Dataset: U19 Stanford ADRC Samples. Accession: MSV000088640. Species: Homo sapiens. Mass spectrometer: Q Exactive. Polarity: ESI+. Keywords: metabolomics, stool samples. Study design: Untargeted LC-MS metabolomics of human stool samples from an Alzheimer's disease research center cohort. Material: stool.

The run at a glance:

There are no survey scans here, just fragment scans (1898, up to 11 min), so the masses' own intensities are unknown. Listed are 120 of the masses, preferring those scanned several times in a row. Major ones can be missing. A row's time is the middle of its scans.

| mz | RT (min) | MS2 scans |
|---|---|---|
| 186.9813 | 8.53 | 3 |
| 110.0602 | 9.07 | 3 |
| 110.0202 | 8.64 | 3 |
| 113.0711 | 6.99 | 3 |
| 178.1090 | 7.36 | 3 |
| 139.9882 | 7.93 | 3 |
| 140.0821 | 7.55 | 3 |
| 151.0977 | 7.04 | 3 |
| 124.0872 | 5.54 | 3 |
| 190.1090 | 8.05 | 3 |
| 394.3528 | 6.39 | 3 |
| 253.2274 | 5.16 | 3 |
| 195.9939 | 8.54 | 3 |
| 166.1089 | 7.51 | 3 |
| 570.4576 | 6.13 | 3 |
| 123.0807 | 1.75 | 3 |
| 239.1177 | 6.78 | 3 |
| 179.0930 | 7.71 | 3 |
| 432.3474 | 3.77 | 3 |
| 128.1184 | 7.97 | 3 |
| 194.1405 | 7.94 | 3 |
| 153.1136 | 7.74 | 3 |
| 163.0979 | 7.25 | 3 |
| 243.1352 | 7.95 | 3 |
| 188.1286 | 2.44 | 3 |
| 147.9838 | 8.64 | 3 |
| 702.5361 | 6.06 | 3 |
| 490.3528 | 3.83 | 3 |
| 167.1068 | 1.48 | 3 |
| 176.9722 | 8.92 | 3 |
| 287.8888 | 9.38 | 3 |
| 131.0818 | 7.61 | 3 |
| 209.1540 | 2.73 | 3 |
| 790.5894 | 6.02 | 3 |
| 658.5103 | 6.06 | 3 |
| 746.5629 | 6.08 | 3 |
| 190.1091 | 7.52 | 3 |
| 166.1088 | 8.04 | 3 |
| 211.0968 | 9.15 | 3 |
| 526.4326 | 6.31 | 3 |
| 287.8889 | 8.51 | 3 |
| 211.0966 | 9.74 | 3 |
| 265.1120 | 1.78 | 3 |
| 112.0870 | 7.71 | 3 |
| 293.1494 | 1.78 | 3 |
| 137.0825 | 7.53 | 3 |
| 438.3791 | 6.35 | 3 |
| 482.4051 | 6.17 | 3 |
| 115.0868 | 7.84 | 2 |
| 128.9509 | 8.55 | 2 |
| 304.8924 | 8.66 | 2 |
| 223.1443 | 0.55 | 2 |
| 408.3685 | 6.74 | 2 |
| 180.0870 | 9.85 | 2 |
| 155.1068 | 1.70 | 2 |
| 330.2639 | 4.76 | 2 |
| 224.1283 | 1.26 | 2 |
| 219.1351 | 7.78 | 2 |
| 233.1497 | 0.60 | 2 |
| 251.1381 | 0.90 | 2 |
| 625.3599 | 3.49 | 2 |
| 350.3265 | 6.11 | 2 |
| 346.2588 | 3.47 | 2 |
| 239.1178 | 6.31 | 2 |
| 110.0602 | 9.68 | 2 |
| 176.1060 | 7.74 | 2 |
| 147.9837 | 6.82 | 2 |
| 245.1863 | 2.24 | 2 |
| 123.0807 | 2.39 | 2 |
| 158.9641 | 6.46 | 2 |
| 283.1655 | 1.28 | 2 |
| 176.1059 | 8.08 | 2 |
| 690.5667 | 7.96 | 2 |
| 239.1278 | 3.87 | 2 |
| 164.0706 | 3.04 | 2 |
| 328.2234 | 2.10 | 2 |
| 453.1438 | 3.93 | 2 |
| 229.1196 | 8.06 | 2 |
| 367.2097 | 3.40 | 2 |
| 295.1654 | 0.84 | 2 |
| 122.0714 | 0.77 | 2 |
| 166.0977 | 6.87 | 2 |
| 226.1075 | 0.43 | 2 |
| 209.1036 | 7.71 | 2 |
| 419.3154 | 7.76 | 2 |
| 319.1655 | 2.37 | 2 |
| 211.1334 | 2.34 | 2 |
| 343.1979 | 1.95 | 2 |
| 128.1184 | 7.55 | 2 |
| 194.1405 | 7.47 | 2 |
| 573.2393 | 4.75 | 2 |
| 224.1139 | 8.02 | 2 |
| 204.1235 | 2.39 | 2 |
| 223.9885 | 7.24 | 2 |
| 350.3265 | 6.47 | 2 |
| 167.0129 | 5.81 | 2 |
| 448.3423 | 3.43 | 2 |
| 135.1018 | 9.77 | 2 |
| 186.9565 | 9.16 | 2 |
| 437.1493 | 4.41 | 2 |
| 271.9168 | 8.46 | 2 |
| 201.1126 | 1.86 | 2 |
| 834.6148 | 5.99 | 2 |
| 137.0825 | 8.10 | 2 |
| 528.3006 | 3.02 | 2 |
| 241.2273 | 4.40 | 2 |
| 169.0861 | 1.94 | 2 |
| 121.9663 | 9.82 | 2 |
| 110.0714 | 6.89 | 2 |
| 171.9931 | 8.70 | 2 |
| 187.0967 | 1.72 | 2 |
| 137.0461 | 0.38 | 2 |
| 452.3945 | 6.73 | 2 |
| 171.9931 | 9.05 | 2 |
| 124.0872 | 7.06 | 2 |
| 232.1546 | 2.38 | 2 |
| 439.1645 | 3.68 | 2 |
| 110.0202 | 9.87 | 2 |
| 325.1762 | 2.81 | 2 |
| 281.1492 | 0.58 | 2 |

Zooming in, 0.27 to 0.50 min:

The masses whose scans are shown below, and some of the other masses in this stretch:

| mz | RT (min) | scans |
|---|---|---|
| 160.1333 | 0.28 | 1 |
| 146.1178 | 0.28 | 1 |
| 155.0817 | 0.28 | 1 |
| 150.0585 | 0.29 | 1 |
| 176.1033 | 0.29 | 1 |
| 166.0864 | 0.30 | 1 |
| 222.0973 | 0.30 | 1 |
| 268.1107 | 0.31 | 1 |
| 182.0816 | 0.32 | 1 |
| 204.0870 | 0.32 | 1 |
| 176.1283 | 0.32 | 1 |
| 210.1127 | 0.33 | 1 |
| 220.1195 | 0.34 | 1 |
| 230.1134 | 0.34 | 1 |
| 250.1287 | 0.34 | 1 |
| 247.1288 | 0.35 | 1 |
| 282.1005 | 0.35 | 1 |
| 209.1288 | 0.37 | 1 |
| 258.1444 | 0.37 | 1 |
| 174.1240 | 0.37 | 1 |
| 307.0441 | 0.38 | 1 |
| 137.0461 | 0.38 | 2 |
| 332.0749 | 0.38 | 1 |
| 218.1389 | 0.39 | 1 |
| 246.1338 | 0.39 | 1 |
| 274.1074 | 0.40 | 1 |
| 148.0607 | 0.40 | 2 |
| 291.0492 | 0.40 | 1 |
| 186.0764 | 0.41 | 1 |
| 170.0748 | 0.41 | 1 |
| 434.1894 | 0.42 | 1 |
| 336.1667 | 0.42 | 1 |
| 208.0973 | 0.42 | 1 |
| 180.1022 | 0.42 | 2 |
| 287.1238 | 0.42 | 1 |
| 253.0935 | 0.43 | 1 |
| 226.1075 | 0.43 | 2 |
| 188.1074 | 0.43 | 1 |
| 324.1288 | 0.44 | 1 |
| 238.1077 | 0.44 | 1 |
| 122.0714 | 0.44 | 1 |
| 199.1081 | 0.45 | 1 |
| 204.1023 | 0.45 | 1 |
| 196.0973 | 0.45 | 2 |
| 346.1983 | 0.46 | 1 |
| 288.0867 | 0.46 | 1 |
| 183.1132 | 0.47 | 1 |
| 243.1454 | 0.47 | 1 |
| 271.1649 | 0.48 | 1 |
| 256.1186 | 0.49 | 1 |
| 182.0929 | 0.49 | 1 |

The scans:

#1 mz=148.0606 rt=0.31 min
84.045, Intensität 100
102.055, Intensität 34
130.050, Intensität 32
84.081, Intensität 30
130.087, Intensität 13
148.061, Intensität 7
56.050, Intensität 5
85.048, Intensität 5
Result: [M+H]+, C5H9NO4, NC(CCC(=O)O)C(=O)O, glutamic acid [level 2] Regioisomers cannot be ruled out by MS2. Class: Carboxylic acids and derivatives.
Peak formulas, by exact mass: m/z 148.061 C5H10NO4+ precursor | m/z 130.050 C5H8NO3+ | m/z 102.055 C4H8NO2+ | m/z 84.045 C4H6NO+ | m/z 56.050 C3H6N+

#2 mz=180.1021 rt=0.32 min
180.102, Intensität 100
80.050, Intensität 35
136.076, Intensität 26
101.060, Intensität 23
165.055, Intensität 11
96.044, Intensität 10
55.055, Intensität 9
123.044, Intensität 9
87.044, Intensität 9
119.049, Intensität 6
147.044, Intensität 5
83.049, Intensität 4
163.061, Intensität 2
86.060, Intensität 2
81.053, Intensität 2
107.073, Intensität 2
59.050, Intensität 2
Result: Composition C10H14NO2+; not identified further.
Peak formulas, by exact mass: m/z 180.102 C10H14NO2+ precursor | m/z 136.076 C8H10NO+ | m/z 123.044 C7H7O2+ | m/z 119.049 C8H7O+ | m/z 101.060 C5H9O2+ | m/z 96.044 C5H6NO+ | m/z 87.044 C4H7O2+ | m/z 86.060 C4H8NO+ | m/z 83.049 C5H7O+ | m/z 80.050 C5H6N+ | m/z 59.050 C3H7O+ | m/z 55.055 C4H7+

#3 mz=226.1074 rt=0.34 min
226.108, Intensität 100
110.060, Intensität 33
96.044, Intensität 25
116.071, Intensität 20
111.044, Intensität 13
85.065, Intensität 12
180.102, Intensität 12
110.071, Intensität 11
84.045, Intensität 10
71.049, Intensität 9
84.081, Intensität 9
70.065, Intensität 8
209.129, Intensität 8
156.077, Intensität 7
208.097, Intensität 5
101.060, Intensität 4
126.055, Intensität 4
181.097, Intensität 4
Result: Composition C11H16NO4+; not identified further.
Peak formulas, by exact mass: m/z 226.108 C11H16NO4+ precursor | m/z 208.097 C11H14NO3+ | m/z 180.102 C10H14NO2+ | m/z 126.055 C6H8NO2+ | m/z 116.071 C5H10NO2+ | m/z 111.044 C6H7O2+ | m/z 110.060 C6H8NO+ | m/z 101.060 C5H9O2+ | m/z 96.044 C5H6NO+ | m/z 85.065 C5H9O+ | m/z 84.081 C5H10N+ | m/z 84.045 C4H6NO+ | m/z 71.049 C4H7O+ | m/z 70.065 C4H8N+

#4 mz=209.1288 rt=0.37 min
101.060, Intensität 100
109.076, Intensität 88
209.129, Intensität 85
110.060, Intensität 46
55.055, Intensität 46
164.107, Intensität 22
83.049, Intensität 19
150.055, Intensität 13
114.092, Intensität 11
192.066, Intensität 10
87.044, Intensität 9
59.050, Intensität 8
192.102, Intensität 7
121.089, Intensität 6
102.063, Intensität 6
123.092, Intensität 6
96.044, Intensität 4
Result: Best ion formula, uncertain: C11H17N2O2+.
Peak formulas, by exact mass: m/z 209.129 C11H17N2O2+ precursor | m/z 192.102 C11H14NO2+ | m/z 164.107 C10H14NO+ | m/z 150.055 C8H8NO2+ | m/z 123.092 C7H11N2+ | m/z 114.092 C6H12NO+ | m/z 110.060 C6H8NO+ | m/z 109.076 C6H9N2+ | m/z 101.060 C5H9O2+ | m/z 96.044 C5H6NO+ | m/z 87.044 C4H7O2+ | m/z 83.049 C5H7O+ | m/z 59.050 C3H7O+ | m/z 55.055 C4H7+

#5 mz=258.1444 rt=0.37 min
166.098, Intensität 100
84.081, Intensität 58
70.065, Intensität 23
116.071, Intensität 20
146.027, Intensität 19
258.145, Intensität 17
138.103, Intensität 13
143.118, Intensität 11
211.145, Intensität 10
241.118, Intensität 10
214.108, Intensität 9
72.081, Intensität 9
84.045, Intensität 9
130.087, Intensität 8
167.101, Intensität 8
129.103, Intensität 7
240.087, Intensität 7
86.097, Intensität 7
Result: Ion C11H20N3O4+, likely [M+H]+ of C11H19N3O4; structure open. Likely class: Carboxylic acids and derivatives.
Peak formulas, by exact mass: m/z 258.145 C11H20N3O4+ precursor | m/z 241.118 C11H17N2O4+ | m/z 214.108 C10H16NO4+ | m/z 166.098 C8H12N3O+ | m/z 143.118 C7H15N2O+ | m/z 138.103 C7H12N3+ | m/z 130.087 C6H12NO2+ | m/z 129.103 C6H13N2O+ | m/z 116.071 C5H10NO2+ | m/z 86.097 C5H12N+ | m/z 84.081 C5H10N+ | m/z 84.045 C4H6NO+ | m/z 72.081 C4H10N+ | m/z 70.065 C4H8N+

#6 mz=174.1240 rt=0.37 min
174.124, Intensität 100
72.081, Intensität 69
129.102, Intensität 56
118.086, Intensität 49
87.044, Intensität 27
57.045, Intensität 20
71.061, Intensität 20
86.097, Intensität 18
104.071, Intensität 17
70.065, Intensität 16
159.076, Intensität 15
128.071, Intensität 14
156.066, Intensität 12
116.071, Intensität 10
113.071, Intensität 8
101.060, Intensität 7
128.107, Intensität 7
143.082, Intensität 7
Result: Ion C7H16N3O2+, likely [M+H]+ of C7H15N3O2; structure open.
Peak formulas, by exact mass: m/z 174.124 C7H16N3O2+ precursor | m/z 143.082 C6H11N2O2+ | m/z 129.102 C6H13N2O+ | m/z 128.071 C6H10NO2+ | m/z 118.086 C5H12NO2+ | m/z 116.071 C5H10NO2+ | m/z 113.071 C5H9N2O+ | m/z 104.071 C4H10NO2+ | m/z 101.060 C5H9O2+ | m/z 87.044 C4H7O2+ | m/z 86.097 C5H12N+ | m/z 72.081 C4H10N+ | m/z 71.061 C3H7N2+ | m/z 70.065 C4H8N+ | m/z 57.045 C2H5N2+
Ranked candidates for C7H15N3O2 [M+H]+: CN=C(N)NC(C(=O)O)C(C)C (in silico) 0.05 | CN=C(NC)NCCCC(=O)O (in silico) 0.04 | NIO, CC(=N)NCCCC(N)C(=O)O 0.04 | other 0.87

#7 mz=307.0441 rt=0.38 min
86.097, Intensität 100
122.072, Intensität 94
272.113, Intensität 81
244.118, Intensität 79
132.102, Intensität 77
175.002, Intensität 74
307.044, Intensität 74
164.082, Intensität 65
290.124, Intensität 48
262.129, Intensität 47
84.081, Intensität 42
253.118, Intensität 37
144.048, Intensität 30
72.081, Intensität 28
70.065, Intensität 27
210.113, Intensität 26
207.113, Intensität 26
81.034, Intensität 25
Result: Best ion formula, uncertain: C10H12KN4O5+. This ion alone may not settle the call.

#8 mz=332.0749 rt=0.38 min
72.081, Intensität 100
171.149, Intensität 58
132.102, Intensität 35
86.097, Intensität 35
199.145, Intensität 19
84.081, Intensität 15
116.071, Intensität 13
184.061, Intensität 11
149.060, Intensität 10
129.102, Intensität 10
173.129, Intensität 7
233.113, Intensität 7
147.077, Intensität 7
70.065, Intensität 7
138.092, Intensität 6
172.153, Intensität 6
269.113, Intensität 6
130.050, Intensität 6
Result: [M+K]+ of C11H19NO8; a weak lead is N-Acetylmuramic Acid, CC(=O)NC1C(O)OC(CO)C(O)C1OC(C)C(=O)O or something close to it. This ion alone may not settle the call.
Peak formulas, by exact mass: m/z 184.061 C8H10NO4+ | m/z 149.060 C9H9O2+ | m/z 138.092 C8H12NO+ | m/z 132.102 C6H14NO2+ | m/z 130.050 C5H8NO3+ | m/z 116.071 C5H10NO2+ | m/z 86.097 C5H12N+ | m/z 84.081 C5H10N+ | m/z 72.081 C4H10N+ | m/z 70.065 C4H8N+

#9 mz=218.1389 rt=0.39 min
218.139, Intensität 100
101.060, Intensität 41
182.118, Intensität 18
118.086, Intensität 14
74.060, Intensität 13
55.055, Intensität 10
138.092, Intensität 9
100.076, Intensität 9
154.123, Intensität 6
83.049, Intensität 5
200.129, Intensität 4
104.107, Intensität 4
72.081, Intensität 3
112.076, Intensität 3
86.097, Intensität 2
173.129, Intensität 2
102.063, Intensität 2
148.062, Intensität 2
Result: Composition C10H20NO4+; not identified further.
Peak formulas, by exact mass: m/z 218.139 C10H20NO4+ precursor | m/z 200.129 C10H18NO3+ | m/z 182.118 C10H16NO2+ | m/z 154.123 C9H16NO+ | m/z 138.092 C8H12NO+ | m/z 118.086 C5H12NO2+ | m/z 112.076 C6H10NO+ | m/z 104.107 C5H14NO+ | m/z 101.060 C5H9O2+ | m/z 100.076 C5H10NO+ | m/z 86.097 C5H12N+ | m/z 83.049 C5H7O+ | m/z 74.060 C3H8NO+ | m/z 72.081 C4H10N+ | m/z 55.055 C4H7+

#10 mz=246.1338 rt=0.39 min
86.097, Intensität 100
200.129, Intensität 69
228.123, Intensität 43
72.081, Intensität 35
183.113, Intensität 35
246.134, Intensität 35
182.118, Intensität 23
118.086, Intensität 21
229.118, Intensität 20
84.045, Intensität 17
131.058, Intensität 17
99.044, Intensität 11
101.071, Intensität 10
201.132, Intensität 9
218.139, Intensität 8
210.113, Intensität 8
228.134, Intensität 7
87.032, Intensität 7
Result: Composition C11H20NO5+; not identified further. Likely class: Carboxylic acids and derivatives.
Peak formulas, by exact mass: m/z 246.134 C11H20NO5+ precursor | m/z 228.123 C11H18NO4+ | m/z 218.139 C10H20NO4+ | m/z 210.113 C11H16NO3+ | m/z 200.129 C10H18NO3+ | m/z 182.118 C10H16NO2+ | m/z 118.086 C5H12NO2+ | m/z 99.044 C5H7O2+ | m/z 86.097 C5H12N+ | m/z 84.045 C4H6NO+ | m/z 72.081 C4H10N+

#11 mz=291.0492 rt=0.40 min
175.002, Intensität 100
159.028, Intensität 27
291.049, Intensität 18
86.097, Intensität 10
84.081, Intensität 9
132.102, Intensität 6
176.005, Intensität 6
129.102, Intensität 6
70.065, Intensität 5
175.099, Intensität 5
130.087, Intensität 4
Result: [M+K]+ of C10H12N4O4; best candidate, uncertain: Deoxyinosine, O=c1[nH]cnc2c1ncn2C1CC(O)C(CO)O1.
Peak formulas, by exact mass: m/z 291.049 C10H12KN4O4+ precursor | m/z 84.081 C5H10N+ | m/z 70.065 C4H8N+
Ranked candidates for C10H12N4O4 [M+K]+: Deoxyinosine, O=c1[nH]cnc2c1ncn2C1CC(O)C(CO)O1 0.53 | other 0.47

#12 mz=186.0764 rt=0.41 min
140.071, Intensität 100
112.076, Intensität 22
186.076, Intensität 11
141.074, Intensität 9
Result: Composition C8H12NO4+; not identified further.
Peak formulas, by exact mass: m/z 186.076 C8H12NO4+ precursor | m/z 140.071 C7H10NO2+ | m/z 112.076 C6H10NO+
Ranked candidates for C8H11NO4 [M+H]+: 1-(2-oxopropanoyl)pyrrolidine-2-carboxylic acid, CC(=O)C(=O)N1CCCC1C(=O)O 0.23 | other 0.77

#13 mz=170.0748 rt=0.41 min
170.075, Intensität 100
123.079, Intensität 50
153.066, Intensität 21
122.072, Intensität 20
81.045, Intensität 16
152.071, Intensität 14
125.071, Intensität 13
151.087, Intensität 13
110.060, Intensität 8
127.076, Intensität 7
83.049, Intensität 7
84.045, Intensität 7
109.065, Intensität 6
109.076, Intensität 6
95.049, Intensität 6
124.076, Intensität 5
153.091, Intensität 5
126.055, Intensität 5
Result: [M+H]+ of C7H11N3S, probably 2-methyl-5-(methylsulfanylmethyl)pyrimidin-4-amine, CSCc1cnc(C)nc1N.

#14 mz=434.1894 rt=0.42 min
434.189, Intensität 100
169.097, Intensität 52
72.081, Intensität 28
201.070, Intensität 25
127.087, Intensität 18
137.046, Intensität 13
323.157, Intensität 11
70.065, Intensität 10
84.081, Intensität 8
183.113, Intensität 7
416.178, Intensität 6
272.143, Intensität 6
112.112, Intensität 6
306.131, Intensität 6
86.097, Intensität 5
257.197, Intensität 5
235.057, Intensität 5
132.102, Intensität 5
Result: Ion C17H32N5O4S2+, likely [M+H]+ of C17H31N5O4S2; structure open. Likely class: Carboxylic acids and derivatives.
Peak formulas, by exact mass: m/z 434.189 C17H32N5O4S2+ precursor | m/z 416.178 C17H30N5O3S2+ | m/z 323.157 C12H27N4O2S2+ | m/z 306.131 C12H24N3O2S2+ | m/z 272.143 C12H22N3O2S+ | m/z 257.197 C12H25N4O2+ | m/z 183.113 C9H15N2O2+ | m/z 169.097 C8H13N2O2+ | m/z 132.102 C6H14NO2+ | m/z 127.087 C6H11N2O+ | m/z 112.112 C7H14N+ | m/z 86.097 C5H12N+ | m/z 84.081 C5H10N+ | m/z 72.081 C4H10N+ | m/z 70.065 C4H8N+

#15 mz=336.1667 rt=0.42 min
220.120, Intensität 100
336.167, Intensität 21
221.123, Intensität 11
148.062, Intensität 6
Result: Ion C15H22N5O4+, likely [M+H]+ of C15H21N5O4; structure open. Likely class: Purine nucleosides.
Peak formulas, by exact mass: m/z 336.167 C15H22N5O4+ precursor | m/z 220.120 C10H14N5O+ | m/z 148.062 C6H6N5+

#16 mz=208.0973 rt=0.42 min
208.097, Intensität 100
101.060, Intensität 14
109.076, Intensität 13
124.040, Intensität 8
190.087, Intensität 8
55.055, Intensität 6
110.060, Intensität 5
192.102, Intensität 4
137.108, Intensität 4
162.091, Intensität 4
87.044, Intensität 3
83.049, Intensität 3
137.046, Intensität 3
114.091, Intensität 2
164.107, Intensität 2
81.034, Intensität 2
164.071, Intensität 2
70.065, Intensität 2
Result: Composition C11H14NO3+; not identified further.
Peak formulas, by exact mass: m/z 208.097 C11H14NO3+ precursor | m/z 190.087 C11H12NO2+ | m/z 164.107 C10H14NO+ | m/z 164.071 C9H10NO2+ | m/z 162.091 C10H12NO+ | m/z 124.040 C6H6NO2+ | m/z 110.060 C6H8NO+ | m/z 101.060 C5H9O2+ | m/z 87.044 C4H7O2+ | m/z 83.049 C5H7O+ | m/z 81.034 C5H5O+ | m/z 70.065 C4H8N+ | m/z 55.055 C4H7+

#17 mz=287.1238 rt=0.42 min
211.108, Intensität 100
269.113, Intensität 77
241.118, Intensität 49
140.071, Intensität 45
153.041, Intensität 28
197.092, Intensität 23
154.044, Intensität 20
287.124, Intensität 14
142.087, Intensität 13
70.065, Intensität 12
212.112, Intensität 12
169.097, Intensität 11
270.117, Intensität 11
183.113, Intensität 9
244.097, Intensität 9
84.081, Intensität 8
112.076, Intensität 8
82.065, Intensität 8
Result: Ion C12H19N2O6+, likely [M+H]+ of C12H18N2O6; structure open.
Peak formulas, by exact mass: m/z 287.124 C12H19N2O6+ precursor | m/z 269.113 C12H17N2O5+ | m/z 241.118 C11H17N2O4+ | m/z 211.108 C10H15N2O3+ | m/z 197.092 C9H13N2O3+ | m/z 183.113 C9H15N2O2+ | m/z 169.097 C8H13N2O2+ | m/z 142.087 C7H12NO2+ | m/z 140.071 C7H10NO2+ | m/z 112.076 C6H10NO+ | m/z 84.081 C5H10N+ | m/z 82.065 C5H8N+ | m/z 70.065 C4H8N+

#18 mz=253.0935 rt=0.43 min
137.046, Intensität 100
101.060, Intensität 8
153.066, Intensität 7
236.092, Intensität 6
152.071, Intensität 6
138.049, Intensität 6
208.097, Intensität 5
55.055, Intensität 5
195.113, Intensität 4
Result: Appears at about the same time as scan 11, and the two masses fit one molecule, C10H12N4O4, as [M+K]+ there and [M+H]+ here. [M+H]+ of C10H12N4O4; a weak lead is Deoxyinosine, O=c1[nH]cnc2c1ncn2C1CC(O)C(CO)O1 or something close to it. A better scan would help confirm this.
Peak formulas, by exact mass: m/z 153.066 C7H9N2O2+ | m/z 152.071 C8H10NO2+ | m/z 137.046 C5H5N4O+ | m/z 101.060 C5H9O2+ | m/z 55.055 C4H7+
Ranked candidates for C10H12N4O4 [M+H]+: Deoxyinosine, O=c1[nH]cnc2c1ncn2C1CC(O)C(CO)O1 0.34 | other 0.66

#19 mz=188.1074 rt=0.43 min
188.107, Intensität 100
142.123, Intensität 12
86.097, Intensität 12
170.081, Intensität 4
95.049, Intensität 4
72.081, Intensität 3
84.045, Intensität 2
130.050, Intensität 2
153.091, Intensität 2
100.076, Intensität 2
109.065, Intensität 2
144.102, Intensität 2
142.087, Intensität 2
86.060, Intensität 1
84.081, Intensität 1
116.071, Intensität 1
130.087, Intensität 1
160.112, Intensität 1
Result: Best ion formula, uncertain: C12H14NO+. This ion alone may not settle the call.

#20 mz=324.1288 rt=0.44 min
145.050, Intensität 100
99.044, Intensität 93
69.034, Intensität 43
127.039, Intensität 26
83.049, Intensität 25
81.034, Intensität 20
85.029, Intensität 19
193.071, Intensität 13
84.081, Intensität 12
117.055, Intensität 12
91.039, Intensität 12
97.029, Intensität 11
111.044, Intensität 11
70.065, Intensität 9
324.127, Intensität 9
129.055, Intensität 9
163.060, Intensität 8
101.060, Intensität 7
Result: Ion C12H22NO9+, likely [M+NH4]+ of C12H18O9; structure open.
Peak formulas, by exact mass: m/z 324.127 C12H22NO9+ precursor | m/z 193.071 C7H13O6+ | m/z 163.060 C6H11O5+ | m/z 145.050 C6H9O4+ | m/z 129.055 C6H9O3+ | m/z 127.039 C6H7O3+ | m/z 117.055 C5H9O3+ | m/z 111.044 C6H7O2+ | m/z 101.060 C5H9O2+ | m/z 99.044 C5H7O2+ | m/z 97.029 C5H5O2+ | m/z 91.039 C3H7O3+ | m/z 85.029 C4H5O2+ | m/z 83.049 C5H7O+ | m/z 81.034 C5H5O+ | m/z 69.034 C4H5O+

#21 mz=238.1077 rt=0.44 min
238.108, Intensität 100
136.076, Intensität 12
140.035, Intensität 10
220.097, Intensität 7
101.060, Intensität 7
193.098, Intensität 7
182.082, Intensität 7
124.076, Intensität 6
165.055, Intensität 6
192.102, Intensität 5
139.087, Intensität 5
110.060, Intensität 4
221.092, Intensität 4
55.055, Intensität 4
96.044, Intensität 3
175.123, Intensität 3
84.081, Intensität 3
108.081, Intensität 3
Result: Composition C12H16NO4+; not identified further.
Peak formulas, by exact mass: m/z 238.108 C12H16NO4+ precursor | m/z 220.097 C12H14NO3+ | m/z 192.102 C11H14NO2+ | m/z 182.082 C9H12NO3+ | m/z 165.055 C9H9O3+ | m/z 140.035 C6H6NO3+ | m/z 136.076 C8H10NO+ | m/z 124.076 C7H10NO+ | m/z 110.060 C6H8NO+ | m/z 108.081 C7H10N+ | m/z 101.060 C5H9O2+ | m/z 96.044 C5H6NO+ | m/z 84.081 C5H10N+ | m/z 55.055 C4H7+

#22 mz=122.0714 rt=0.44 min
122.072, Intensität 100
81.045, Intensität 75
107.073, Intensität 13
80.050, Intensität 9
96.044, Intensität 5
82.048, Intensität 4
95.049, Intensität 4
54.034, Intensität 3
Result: Composition C6H8N3+; not identified further. Possibly formed in the source.
Peak formulas, by exact mass: m/z 122.072 C6H8N3+ precursor | m/z 81.045 C4H5N2+ | m/z 80.050 C5H6N+ | m/z 54.034 C3H4N+

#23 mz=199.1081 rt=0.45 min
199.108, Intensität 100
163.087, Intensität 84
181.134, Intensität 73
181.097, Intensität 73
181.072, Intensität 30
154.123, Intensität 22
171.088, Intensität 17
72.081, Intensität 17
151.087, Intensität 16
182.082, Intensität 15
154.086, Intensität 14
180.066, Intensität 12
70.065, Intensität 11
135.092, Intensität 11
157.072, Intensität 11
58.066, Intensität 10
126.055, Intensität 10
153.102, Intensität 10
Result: Ion C9H15N2O3+, likely [M+H]+ of C9H14N2O3; structure open.
Peak formulas, by exact mass: m/z 199.108 C9H15N2O3+ precursor | m/z 182.082 C9H12NO3+ | m/z 181.097 C9H13N2O2+ | m/z 163.087 C9H11N2O+ | m/z 154.086 C8H12NO2+ | m/z 153.102 C8H13N2O+ | m/z 151.087 C8H11N2O+ | m/z 135.092 C8H11N2+ | m/z 126.055 C6H8NO2+ | m/z 72.081 C4H10N+ | m/z 70.065 C4H8N+ | m/z 58.066 C3H8N+
Ranked candidates for C9H14N2O3 [M+H]+: 2-Methyl-3-(2',3',4'-trihydroxybutyl)pyrazine, Cc1nccnc1CC(O)C(O)CO 0.08 | 4-(6-methylpyrazin-2-yl)butane-1,2,3-triol, Cc1cncc(CC(O)C(O)CO)n1 0.04 | other 0.88

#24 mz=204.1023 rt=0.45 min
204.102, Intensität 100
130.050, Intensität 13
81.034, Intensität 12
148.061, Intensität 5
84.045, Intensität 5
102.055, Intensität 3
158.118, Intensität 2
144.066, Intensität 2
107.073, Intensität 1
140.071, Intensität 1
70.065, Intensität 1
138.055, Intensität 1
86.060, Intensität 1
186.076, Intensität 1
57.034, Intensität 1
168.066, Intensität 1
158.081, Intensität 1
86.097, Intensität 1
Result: Best ion formula, uncertain: C12H14NO2+. This ion alone may not settle the call.

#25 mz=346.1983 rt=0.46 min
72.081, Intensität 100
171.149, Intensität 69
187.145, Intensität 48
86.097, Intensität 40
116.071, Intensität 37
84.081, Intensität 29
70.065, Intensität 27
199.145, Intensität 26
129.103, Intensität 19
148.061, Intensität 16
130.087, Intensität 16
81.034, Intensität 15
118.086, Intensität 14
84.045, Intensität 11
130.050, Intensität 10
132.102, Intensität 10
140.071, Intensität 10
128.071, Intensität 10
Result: [M+H]+ of C15H27N3O6; a weak lead is Val-Val-Glu, CC(C)C(N)C(=O)NC(C(=O)NC(CCC(=O)O)C(=O)O)C(C)C or something close to it.
Peak formulas, by exact mass: m/z 199.145 C10H19N2O2+ | m/z 187.145 C9H19N2O2+ | m/z 171.149 C9H19N2O+ | m/z 148.061 C5H10NO4+ | m/z 140.071 C7H10NO2+ | m/z 132.102 C6H14NO2+ | m/z 130.087 C6H12NO2+ | m/z 130.050 C5H8NO3+ | m/z 129.103 C6H13N2O+ | m/z 128.071 C6H10NO2+ | m/z 118.086 C5H12NO2+ | m/z 116.071 C5H10NO2+ | m/z 86.097 C5H12N+ | m/z 84.081 C5H10N+ | m/z 84.045 C4H6NO+ | m/z 81.034 C5H5O+ | m/z 72.081 C4H10N+ | m/z 70.065 C4H8N+

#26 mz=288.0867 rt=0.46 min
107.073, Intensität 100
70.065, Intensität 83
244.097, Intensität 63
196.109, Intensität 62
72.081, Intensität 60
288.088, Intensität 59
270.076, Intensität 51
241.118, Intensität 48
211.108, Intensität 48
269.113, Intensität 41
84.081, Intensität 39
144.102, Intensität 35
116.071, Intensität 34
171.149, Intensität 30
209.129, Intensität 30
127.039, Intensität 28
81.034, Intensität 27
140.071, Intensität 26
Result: Ion C15H14NO5+, likely [M+H]+ of C15H13NO5; structure open.

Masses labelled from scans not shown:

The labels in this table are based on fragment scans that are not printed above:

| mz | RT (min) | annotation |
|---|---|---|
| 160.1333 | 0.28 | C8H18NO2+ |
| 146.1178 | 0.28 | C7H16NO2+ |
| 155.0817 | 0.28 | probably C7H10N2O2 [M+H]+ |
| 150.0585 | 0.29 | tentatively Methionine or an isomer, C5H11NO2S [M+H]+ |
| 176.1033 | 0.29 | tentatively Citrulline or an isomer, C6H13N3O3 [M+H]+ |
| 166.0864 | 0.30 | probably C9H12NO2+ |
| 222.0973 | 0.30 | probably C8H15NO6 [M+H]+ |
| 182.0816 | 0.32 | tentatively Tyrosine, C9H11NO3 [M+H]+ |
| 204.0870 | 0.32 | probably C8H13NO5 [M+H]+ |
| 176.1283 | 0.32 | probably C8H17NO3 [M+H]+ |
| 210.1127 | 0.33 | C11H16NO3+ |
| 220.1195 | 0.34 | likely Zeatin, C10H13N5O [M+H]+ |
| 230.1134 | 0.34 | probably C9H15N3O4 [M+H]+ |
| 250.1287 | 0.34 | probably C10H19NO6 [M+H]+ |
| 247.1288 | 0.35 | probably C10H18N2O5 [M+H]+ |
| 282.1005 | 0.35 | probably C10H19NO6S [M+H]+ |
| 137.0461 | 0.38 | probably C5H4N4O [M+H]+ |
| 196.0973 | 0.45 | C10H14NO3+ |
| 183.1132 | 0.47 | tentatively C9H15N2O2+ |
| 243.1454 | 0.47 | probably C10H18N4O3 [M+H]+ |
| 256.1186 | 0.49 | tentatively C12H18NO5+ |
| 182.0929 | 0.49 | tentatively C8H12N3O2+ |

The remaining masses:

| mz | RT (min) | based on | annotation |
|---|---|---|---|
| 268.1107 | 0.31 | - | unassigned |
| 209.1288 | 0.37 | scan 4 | tentatively C11H17N2O2+ |
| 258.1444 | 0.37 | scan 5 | probably C11H19N3O4 [M+H]+ |
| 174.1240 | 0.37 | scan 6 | probably C7H15N3O2 [M+H]+ |
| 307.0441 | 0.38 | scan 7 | tentatively C10H12KN4O5+ |
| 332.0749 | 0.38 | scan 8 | tentatively N-Acetylmuramic Acid or an isomer, C11H19NO8 [M+K]+ |
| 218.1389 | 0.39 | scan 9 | C10H20NO4+ |
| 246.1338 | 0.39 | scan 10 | C11H20NO5+ |
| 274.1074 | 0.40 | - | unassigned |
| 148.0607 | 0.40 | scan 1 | putatively glutamic acid, C5H9NO4 [M+H]+ |
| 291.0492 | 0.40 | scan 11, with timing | probably [M+K]+ of the molecule that gives 253.0935 (tentatively Deoxyinosine or an isomer) |
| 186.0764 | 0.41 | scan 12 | C8H12NO4+ |
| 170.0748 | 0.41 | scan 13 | likely 2-methyl-5-(methylsulfanylmethyl)pyrimidin-4-amine, C7H11N3S [M+H]+ |
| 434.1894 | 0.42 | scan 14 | probably C17H31N5O4S2 [M+H]+ |
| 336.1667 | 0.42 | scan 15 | probably C15H21N5O4 [M+H]+ |
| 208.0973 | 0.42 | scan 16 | C11H14NO3+ |
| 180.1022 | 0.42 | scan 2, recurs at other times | C10H14NO2+ (perhaps background, or a peak's tail) |
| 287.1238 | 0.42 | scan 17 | probably C12H18N2O6 [M+H]+ |
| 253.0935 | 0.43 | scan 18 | tentatively Deoxyinosine or an isomer, C10H12N4O4 [M+H]+ |
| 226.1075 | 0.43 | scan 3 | C11H16NO4+ |
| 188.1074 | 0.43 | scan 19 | tentatively C12H14NO+ |
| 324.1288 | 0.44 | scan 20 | probably C12H18O9 [M+NH4]+ |
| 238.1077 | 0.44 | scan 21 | C12H16NO4+ |
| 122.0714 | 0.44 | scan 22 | C6H8N3+ |
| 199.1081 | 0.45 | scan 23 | probably C9H14N2O3 [M+H]+ |
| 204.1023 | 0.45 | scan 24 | tentatively C12H14NO2+ |
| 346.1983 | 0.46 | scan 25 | tentatively Val-Val-Glu or an isomer, C15H27N3O6 [M+H]+ |
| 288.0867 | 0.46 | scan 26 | probably C15H13NO5 [M+H]+ |
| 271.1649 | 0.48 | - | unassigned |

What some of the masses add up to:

- At 0.43 min, 2 masses probably come from one molecule, tentatively Deoxyinosine or an isomer (C10H12N4O4): 253.0935 [M+H]+ and 291.0492 [M+K]+.